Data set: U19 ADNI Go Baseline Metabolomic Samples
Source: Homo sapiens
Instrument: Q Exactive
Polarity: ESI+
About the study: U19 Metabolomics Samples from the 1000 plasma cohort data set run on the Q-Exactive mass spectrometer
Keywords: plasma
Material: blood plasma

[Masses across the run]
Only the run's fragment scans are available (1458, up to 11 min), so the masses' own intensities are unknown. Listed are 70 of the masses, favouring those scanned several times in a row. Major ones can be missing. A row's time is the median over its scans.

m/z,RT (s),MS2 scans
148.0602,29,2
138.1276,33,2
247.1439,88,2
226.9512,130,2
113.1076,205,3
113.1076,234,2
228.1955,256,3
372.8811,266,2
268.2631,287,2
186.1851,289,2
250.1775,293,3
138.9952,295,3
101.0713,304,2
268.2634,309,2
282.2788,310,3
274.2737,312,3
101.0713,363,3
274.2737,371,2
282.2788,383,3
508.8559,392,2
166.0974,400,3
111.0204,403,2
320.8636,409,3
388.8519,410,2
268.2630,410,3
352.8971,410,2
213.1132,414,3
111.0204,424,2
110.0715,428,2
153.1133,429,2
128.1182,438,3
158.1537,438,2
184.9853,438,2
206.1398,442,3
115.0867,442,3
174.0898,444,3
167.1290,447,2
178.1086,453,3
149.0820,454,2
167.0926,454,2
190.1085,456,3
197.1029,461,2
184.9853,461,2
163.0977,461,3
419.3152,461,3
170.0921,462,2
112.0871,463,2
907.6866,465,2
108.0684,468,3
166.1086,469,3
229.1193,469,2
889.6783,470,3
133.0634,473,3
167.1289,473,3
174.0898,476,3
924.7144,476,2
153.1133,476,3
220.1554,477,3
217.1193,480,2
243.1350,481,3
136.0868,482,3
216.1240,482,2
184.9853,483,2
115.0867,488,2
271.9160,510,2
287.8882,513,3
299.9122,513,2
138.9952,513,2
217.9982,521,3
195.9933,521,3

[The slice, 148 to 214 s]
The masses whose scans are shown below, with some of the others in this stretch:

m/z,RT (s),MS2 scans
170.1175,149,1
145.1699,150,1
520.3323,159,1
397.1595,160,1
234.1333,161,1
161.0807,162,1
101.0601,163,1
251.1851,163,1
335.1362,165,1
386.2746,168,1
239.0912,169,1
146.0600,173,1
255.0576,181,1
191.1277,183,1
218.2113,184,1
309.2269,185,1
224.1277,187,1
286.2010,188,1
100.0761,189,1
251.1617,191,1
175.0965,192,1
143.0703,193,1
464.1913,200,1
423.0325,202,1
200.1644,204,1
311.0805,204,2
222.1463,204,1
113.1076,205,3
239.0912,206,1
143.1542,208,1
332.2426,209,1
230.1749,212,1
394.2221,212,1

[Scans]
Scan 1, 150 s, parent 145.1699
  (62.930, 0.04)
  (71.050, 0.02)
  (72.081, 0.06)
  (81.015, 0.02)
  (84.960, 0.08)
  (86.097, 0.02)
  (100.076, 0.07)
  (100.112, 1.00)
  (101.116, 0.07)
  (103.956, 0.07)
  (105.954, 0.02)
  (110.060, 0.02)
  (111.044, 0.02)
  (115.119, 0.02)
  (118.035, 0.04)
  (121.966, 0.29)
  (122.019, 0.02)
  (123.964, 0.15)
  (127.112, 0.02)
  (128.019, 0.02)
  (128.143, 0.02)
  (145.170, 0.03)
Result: Ion C8H21N2+, likely [M+H]+ of C8H20N2; structure open.
Chance of each structure for C8H20N2 [M+H]+: 0.28 N,N'-diethylbutane-1,4-diamine, CCNCCCCNCC; 0.72 something else
Assigned peaks: 145.170 = precursor; 100.112 = C6H14N+ loss of C2H7N; 72.081 = C4H10N+ loss of C4H11N

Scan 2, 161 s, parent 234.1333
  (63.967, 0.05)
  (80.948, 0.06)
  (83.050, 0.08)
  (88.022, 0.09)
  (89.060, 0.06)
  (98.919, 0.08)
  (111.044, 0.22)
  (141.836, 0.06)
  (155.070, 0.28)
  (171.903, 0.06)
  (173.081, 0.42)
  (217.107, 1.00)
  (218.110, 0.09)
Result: Ion formula C10H20NO5+; adduct and structure open.
Assigned peaks: 217.107 = C10H17O5+ loss of NH3; 173.081 = C8H13O4+ loss of C2H7NO; 155.070 = C8H11O3+; 111.044 = C6H7O2+; 89.060 = C4H9O2+ loss of C6H11NO3; 83.050 = C5H7O+ loss of C5H13NO4

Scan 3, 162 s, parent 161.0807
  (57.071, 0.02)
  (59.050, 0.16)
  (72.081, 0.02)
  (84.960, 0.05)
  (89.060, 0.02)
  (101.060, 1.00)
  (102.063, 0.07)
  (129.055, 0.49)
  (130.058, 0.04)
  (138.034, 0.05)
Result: Ion C7H13O4+, likely [M+H]+ of C7H12O4; structure open.
Chance of each structure for C7H12O4 [M+H]+: 0.37 Dimethyl glutarate, COC(=O)CCCC(=O)OC; 0.04 Methyl hexanedioate, COC(=O)CCCCC(=O)O; 0.03 dimethyl 2-methylbutanedioate, COC(=O)CC(C)C(=O)OC; 0.56 something else
Assigned peaks: 129.055 = C6H9O3+ loss of CH4O; 101.060 = C5H9O2+ loss of C2H4O2; 59.050 = C3H7O+ loss of C4H6O3

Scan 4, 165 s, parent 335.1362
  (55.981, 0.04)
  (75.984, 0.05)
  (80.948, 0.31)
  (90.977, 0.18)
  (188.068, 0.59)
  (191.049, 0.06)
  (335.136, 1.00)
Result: Phe-Phe, NC(Cc1ccccc1)C(=O)NC(Cc1ccccc1)C(=O)O or a close isomer (C18H20N2O3, [M+Na]+). Likely class: Carboxylic acids and derivatives.
Assigned peaks: 335.136 = precursor; 188.068 = C9H11NNaO2+ loss of C9H9NO

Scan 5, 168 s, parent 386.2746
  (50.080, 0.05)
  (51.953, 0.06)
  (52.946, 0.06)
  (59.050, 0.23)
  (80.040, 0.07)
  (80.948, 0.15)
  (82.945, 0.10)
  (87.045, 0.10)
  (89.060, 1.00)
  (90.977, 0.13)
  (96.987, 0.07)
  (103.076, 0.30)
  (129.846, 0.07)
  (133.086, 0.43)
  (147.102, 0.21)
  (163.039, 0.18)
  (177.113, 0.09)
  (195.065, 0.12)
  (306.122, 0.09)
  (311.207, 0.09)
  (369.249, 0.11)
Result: Ion C17H40NO8+, likely [M+NH4]+ of C17H36O8; structure open. Likely class: Organooxygen compounds.
Assigned peaks: 369.249 = C17H37O8+ loss of NH3; 311.207 = C14H31O7+ loss of C3H9NO; 177.113 = C8H17O4+; 147.102 = C7H15O3+; 133.086 = C6H13O3+; 103.076 = C5H11O2+; 89.060 = C4H9O2+; 87.045 = C4H7O2+; 59.050 = C3H7O+

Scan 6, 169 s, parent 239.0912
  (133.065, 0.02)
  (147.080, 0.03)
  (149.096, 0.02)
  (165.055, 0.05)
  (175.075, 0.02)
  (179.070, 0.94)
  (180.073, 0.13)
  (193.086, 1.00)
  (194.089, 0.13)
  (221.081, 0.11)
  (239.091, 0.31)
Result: Ion C12H15O5+, likely [M+H]+ of C12H14O5; structure open.
Chance of each structure for C12H14O5 [M+H]+: 0.40 3-carboxy-4-methyl-5-propylene-2-furanpropanoic acid, CC=Cc1oc(CCC(=O)O)c(C(=O)O)c1C; 0.05 3,4-dimethyl-5-carboxyethyl-2-furanacrylic acid, Cc1c(C=CC(=O)O)oc(CCC(=O)O)c1C; 0.55 something else
Assigned peaks: 239.091 = precursor; 221.081 = C12H13O4+ loss of H2O; 193.086 = C11H13O3+ loss of CH2O2; 179.070 = C10H11O3+ loss of C2H4O2; 165.055 = C9H9O3+ loss of C3H6O2

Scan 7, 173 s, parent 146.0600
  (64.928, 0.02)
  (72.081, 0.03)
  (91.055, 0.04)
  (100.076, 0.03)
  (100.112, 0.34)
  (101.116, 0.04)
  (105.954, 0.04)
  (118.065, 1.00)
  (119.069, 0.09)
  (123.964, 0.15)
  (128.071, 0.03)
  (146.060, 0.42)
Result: Ion formula C9H8NO+; adduct and structure open. Likely class: Indoles and derivatives.
Assigned peaks: 146.060 = precursor; 118.065 = C8H8N+ loss of CO; 91.055 = C7H7+ loss of C2HNO

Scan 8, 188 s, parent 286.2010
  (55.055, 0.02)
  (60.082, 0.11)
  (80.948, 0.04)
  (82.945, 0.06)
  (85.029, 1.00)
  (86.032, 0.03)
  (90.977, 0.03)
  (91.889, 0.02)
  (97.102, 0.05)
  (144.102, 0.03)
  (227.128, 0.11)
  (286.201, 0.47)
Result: acylcarnitine; CAR 8:1; C15H27NO4; [M+H]+.
Assigned peaks: 286.201 = precursor; 227.128 = C12H19O4+ loss of C3H9N; 97.102 = C7H13+ loss of C8H15NO4; 85.029 = C4H5O2+; 60.082 = C3H10N+

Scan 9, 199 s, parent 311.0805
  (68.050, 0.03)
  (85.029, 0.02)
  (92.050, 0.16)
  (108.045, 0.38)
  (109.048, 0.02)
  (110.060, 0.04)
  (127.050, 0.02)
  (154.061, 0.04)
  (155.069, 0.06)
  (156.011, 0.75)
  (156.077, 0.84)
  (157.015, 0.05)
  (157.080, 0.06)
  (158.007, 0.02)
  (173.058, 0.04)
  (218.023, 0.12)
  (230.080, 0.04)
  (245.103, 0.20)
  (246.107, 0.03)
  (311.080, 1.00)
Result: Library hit: Sulfadimethoxine; C12H14N4O4S; [M+H]+; COc1cc(NS(=O)(=O)c2ccc(N)cc2)nc(OC)n1. Could also be Sulfadoxine (COc1ncnc(NS(=O)(=O)c2ccc(N)cc2)c1OC).
Assigned peaks: 311.080 = precursor; 245.103 = C12H13N4O2+ loss of H2O2S; 218.023 = C6H8N3O4S+ loss of C6H7N; 156.077 = C6H10N3O2+ loss of C6H5NO2S; 156.011 = C6H6NO2S+ loss of C6H9N3O2; 154.061 = C6H8N3O2+ loss of C6H7NO2S; 127.050 = C5H7N2O2+ loss of C7H8N2O2S; 110.060 = C6H8NO+; 108.045 = C6H6NO+; 92.050 = C6H6N+

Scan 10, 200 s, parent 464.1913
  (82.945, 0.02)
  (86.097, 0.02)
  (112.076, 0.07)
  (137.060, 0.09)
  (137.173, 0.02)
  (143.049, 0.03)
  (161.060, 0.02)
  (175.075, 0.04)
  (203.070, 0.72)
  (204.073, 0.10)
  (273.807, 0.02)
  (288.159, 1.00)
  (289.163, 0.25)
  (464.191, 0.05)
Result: Ion C23H30NO9+, likely [M+H]+ of C23H29NO9; structure open. Likely class: Organooxygen compounds.
Chance of each structure for C23H29NO9 [M+H]+: 0.21 COc1cc(C=CC=CC(=O)N2CCCCC2)ccc1OC1OC(C(=O)O)C(O)C(O)C1O (in silico); 0.03 COc1ccc(C=CC=CC(=O)N2CCCCC2)cc1OC1OC(C(=O)O)C(O)C(O)C1O (in silico); 0.76 something else
Assigned peaks: 464.191 = precursor; 288.159 = C17H22NO3+ loss of C6H8O6; 203.070 = C12H11O3+; 175.075 = C11H11O2+; 137.060 = C8H9O2+; 112.076 = C6H10NO+

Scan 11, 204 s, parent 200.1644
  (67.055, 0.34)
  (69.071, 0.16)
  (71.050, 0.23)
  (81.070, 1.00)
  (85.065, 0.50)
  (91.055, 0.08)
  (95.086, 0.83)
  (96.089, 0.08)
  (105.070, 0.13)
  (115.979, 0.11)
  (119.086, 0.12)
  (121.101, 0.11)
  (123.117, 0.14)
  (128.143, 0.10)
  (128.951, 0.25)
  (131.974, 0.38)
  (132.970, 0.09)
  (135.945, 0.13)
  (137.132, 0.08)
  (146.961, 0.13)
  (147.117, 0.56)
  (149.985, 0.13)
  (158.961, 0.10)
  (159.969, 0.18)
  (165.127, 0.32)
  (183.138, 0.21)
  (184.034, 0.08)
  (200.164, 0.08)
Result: Ion formula C11H22NO2+; adduct and structure open.
Assigned peaks: 200.164 = precursor; 183.138 = C11H19O2+ loss of NH3; 165.127 = C11H17O+ loss of H2O + NH3; 147.117 = C11H15+ loss of 2 H2O + NH3; 137.132 = C10H17+ loss of CH5NO2; 123.117 = C9H15+ loss of C2H7NO2; 121.101 = C9H13+; 119.086 = C9H11+; 105.070 = C8H9+; 95.086 = C7H11+ loss of C4H11NO2; 91.055 = C7H7+; 85.065 = C5H9O+ loss of C6H13NO; 81.070 = C6H9+ loss of C5H13NO2; 71.050 = C4H7O+ loss of C7H15NO; 69.071 = C5H9+ loss of C6H13NO2; 67.055 = C5H7+ loss of C6H15NO2

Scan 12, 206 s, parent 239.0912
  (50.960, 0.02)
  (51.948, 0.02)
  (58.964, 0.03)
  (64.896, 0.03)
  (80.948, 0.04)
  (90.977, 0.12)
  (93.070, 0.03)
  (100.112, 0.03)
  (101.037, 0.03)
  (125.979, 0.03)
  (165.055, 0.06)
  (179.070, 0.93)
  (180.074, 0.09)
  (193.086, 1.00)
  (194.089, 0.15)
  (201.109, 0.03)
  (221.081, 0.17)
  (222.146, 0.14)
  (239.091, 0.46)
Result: Ion C12H15O5+, likely [M+H]+ of C12H14O5; structure open.
Chance of each structure for C12H14O5 [M+H]+: 0.19 3-carboxy-4-methyl-5-propylene-2-furanpropanoic acid, CC=Cc1oc(CCC(=O)O)c(C(=O)O)c1C; 0.14 3,4-dimethyl-5-carboxyethyl-2-furanacrylic acid, Cc1c(C=CC(=O)O)oc(CCC(=O)O)c1C; 0.04 CC1=CC(=O)C(CC(=O)O)(CC(=O)O)C(C)=C1; 0.03 CC1=CC=C(C)C(CC(=O)O)(CC(=O)O)C1=O; 0.60 something else
Assigned peaks: 239.091 = precursor; 221.081 = C12H13O4+ loss of H2O; 193.086 = C11H13O3+ loss of CH2O2; 179.070 = C10H11O3+ loss of C2H4O2; 165.055 = C9H9O3+ loss of C3H6O2

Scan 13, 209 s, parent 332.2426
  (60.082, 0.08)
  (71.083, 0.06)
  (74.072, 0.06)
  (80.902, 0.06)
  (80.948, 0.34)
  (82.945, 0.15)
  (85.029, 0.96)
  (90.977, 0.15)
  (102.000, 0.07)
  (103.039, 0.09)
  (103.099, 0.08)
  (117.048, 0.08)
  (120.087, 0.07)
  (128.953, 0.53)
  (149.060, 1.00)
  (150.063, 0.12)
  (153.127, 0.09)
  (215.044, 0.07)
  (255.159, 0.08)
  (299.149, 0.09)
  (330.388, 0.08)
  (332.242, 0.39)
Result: Lipid: CAR 10:0;O (C17H33NO5, [M+H]+).
Assigned peaks: 332.242 = precursor; 255.159 = C14H23O4+; 153.127 = C10H17O+ loss of C7H17NO4; 149.060 = C9H9O2+; 103.039 = C4H7O3+; 85.029 = C4H5O2+; 60.082 = C3H10N+

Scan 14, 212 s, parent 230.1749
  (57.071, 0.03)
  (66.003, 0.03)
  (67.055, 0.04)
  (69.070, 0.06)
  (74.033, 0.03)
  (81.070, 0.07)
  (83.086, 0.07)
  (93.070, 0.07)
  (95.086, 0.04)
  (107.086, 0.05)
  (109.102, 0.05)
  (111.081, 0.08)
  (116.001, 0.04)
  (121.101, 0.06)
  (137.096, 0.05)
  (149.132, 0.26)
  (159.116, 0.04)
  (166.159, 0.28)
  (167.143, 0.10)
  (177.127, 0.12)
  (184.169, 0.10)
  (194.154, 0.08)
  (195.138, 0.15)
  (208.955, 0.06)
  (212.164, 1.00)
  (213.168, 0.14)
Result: Ion C12H24NO3+, likely [M+H]+ of C12H23NO3; structure open. Likely class: Fatty Acyls.
Chance of each structure for C12H23NO3 [M+H]+: 0.21 12-amino-12-oxododecanoic acid, NC(=O)CCCCCCCCCCC(=O)O (in silico); 0.79 something else
Assigned peaks: 212.164 = C12H22NO2+ loss of H2O; 195.138 = C12H19O2+ loss of H2O + NH3; 194.154 = C12H20NO+ loss of 2 H2O; 184.169 = C11H22NO+ loss of CH2O2; 177.127 = C12H17O+ loss of 2 H2O + NH3; 167.143 = C11H19O+ loss of CH5NO2; 166.159 = C11H20N+ loss of CH2O2 + H2O; 159.116 = C12H15+; 149.132 = C11H17+; 137.096 = C9H13O+; 121.101 = C9H13+; 111.081 = C7H11O+ loss of C5H13NO2; 109.102 = C8H13+ loss of C4H11NO3; 107.086 = C8H11+; 93.070 = C7H9+; 83.086 = C6H11+ loss of C6H13NO3; 81.070 = C6H9+ loss of C6H15NO3; 69.070 = C5H9+ loss of C7H15NO3; 67.055 = C5H7+ loss of C7H17NO3

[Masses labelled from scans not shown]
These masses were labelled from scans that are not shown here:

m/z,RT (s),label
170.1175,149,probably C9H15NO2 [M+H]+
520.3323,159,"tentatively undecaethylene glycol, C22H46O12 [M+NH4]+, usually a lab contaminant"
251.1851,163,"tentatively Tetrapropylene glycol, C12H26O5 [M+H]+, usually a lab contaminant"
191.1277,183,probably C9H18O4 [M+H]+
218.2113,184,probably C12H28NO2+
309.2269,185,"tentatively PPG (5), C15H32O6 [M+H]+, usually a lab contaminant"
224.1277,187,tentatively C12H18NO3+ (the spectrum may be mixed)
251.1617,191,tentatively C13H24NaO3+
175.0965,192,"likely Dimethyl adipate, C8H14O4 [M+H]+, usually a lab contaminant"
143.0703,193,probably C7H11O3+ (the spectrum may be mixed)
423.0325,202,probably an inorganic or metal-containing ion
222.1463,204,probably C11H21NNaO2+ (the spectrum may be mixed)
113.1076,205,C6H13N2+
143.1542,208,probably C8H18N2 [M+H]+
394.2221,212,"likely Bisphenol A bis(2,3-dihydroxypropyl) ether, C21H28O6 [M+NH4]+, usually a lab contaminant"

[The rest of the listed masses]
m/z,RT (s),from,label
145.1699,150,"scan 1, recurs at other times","probably C8H20N2 [M+H]+ (perhaps background, or a peak's tail)"
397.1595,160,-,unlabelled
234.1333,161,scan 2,C10H20NO5+
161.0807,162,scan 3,probably C7H12O4 [M+H]+
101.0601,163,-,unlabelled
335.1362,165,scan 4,"Phe-Phe or an isomer, C18H20N2O3 [M+Na]+"
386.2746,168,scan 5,probably C17H36O8 [M+NH4]+
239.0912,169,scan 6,probably C12H14O5 [M+H]+
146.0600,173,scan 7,C9H8NO+
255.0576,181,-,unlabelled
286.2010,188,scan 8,"CAR 8:1, C15H27NO4 [M+H]+"
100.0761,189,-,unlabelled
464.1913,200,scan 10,probably C23H29NO9 [M+H]+
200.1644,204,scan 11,C11H22NO2+
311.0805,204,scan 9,"putatively Sulfadimethoxine or an isomer, C12H14N4O4S [M+H]+, often an added standard"
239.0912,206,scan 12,probably C12H14O5 [M+H]+
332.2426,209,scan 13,"CAR 10:0;O, C17H33NO5 [M+H]+"
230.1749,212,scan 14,probably C12H23NO3 [M+H]+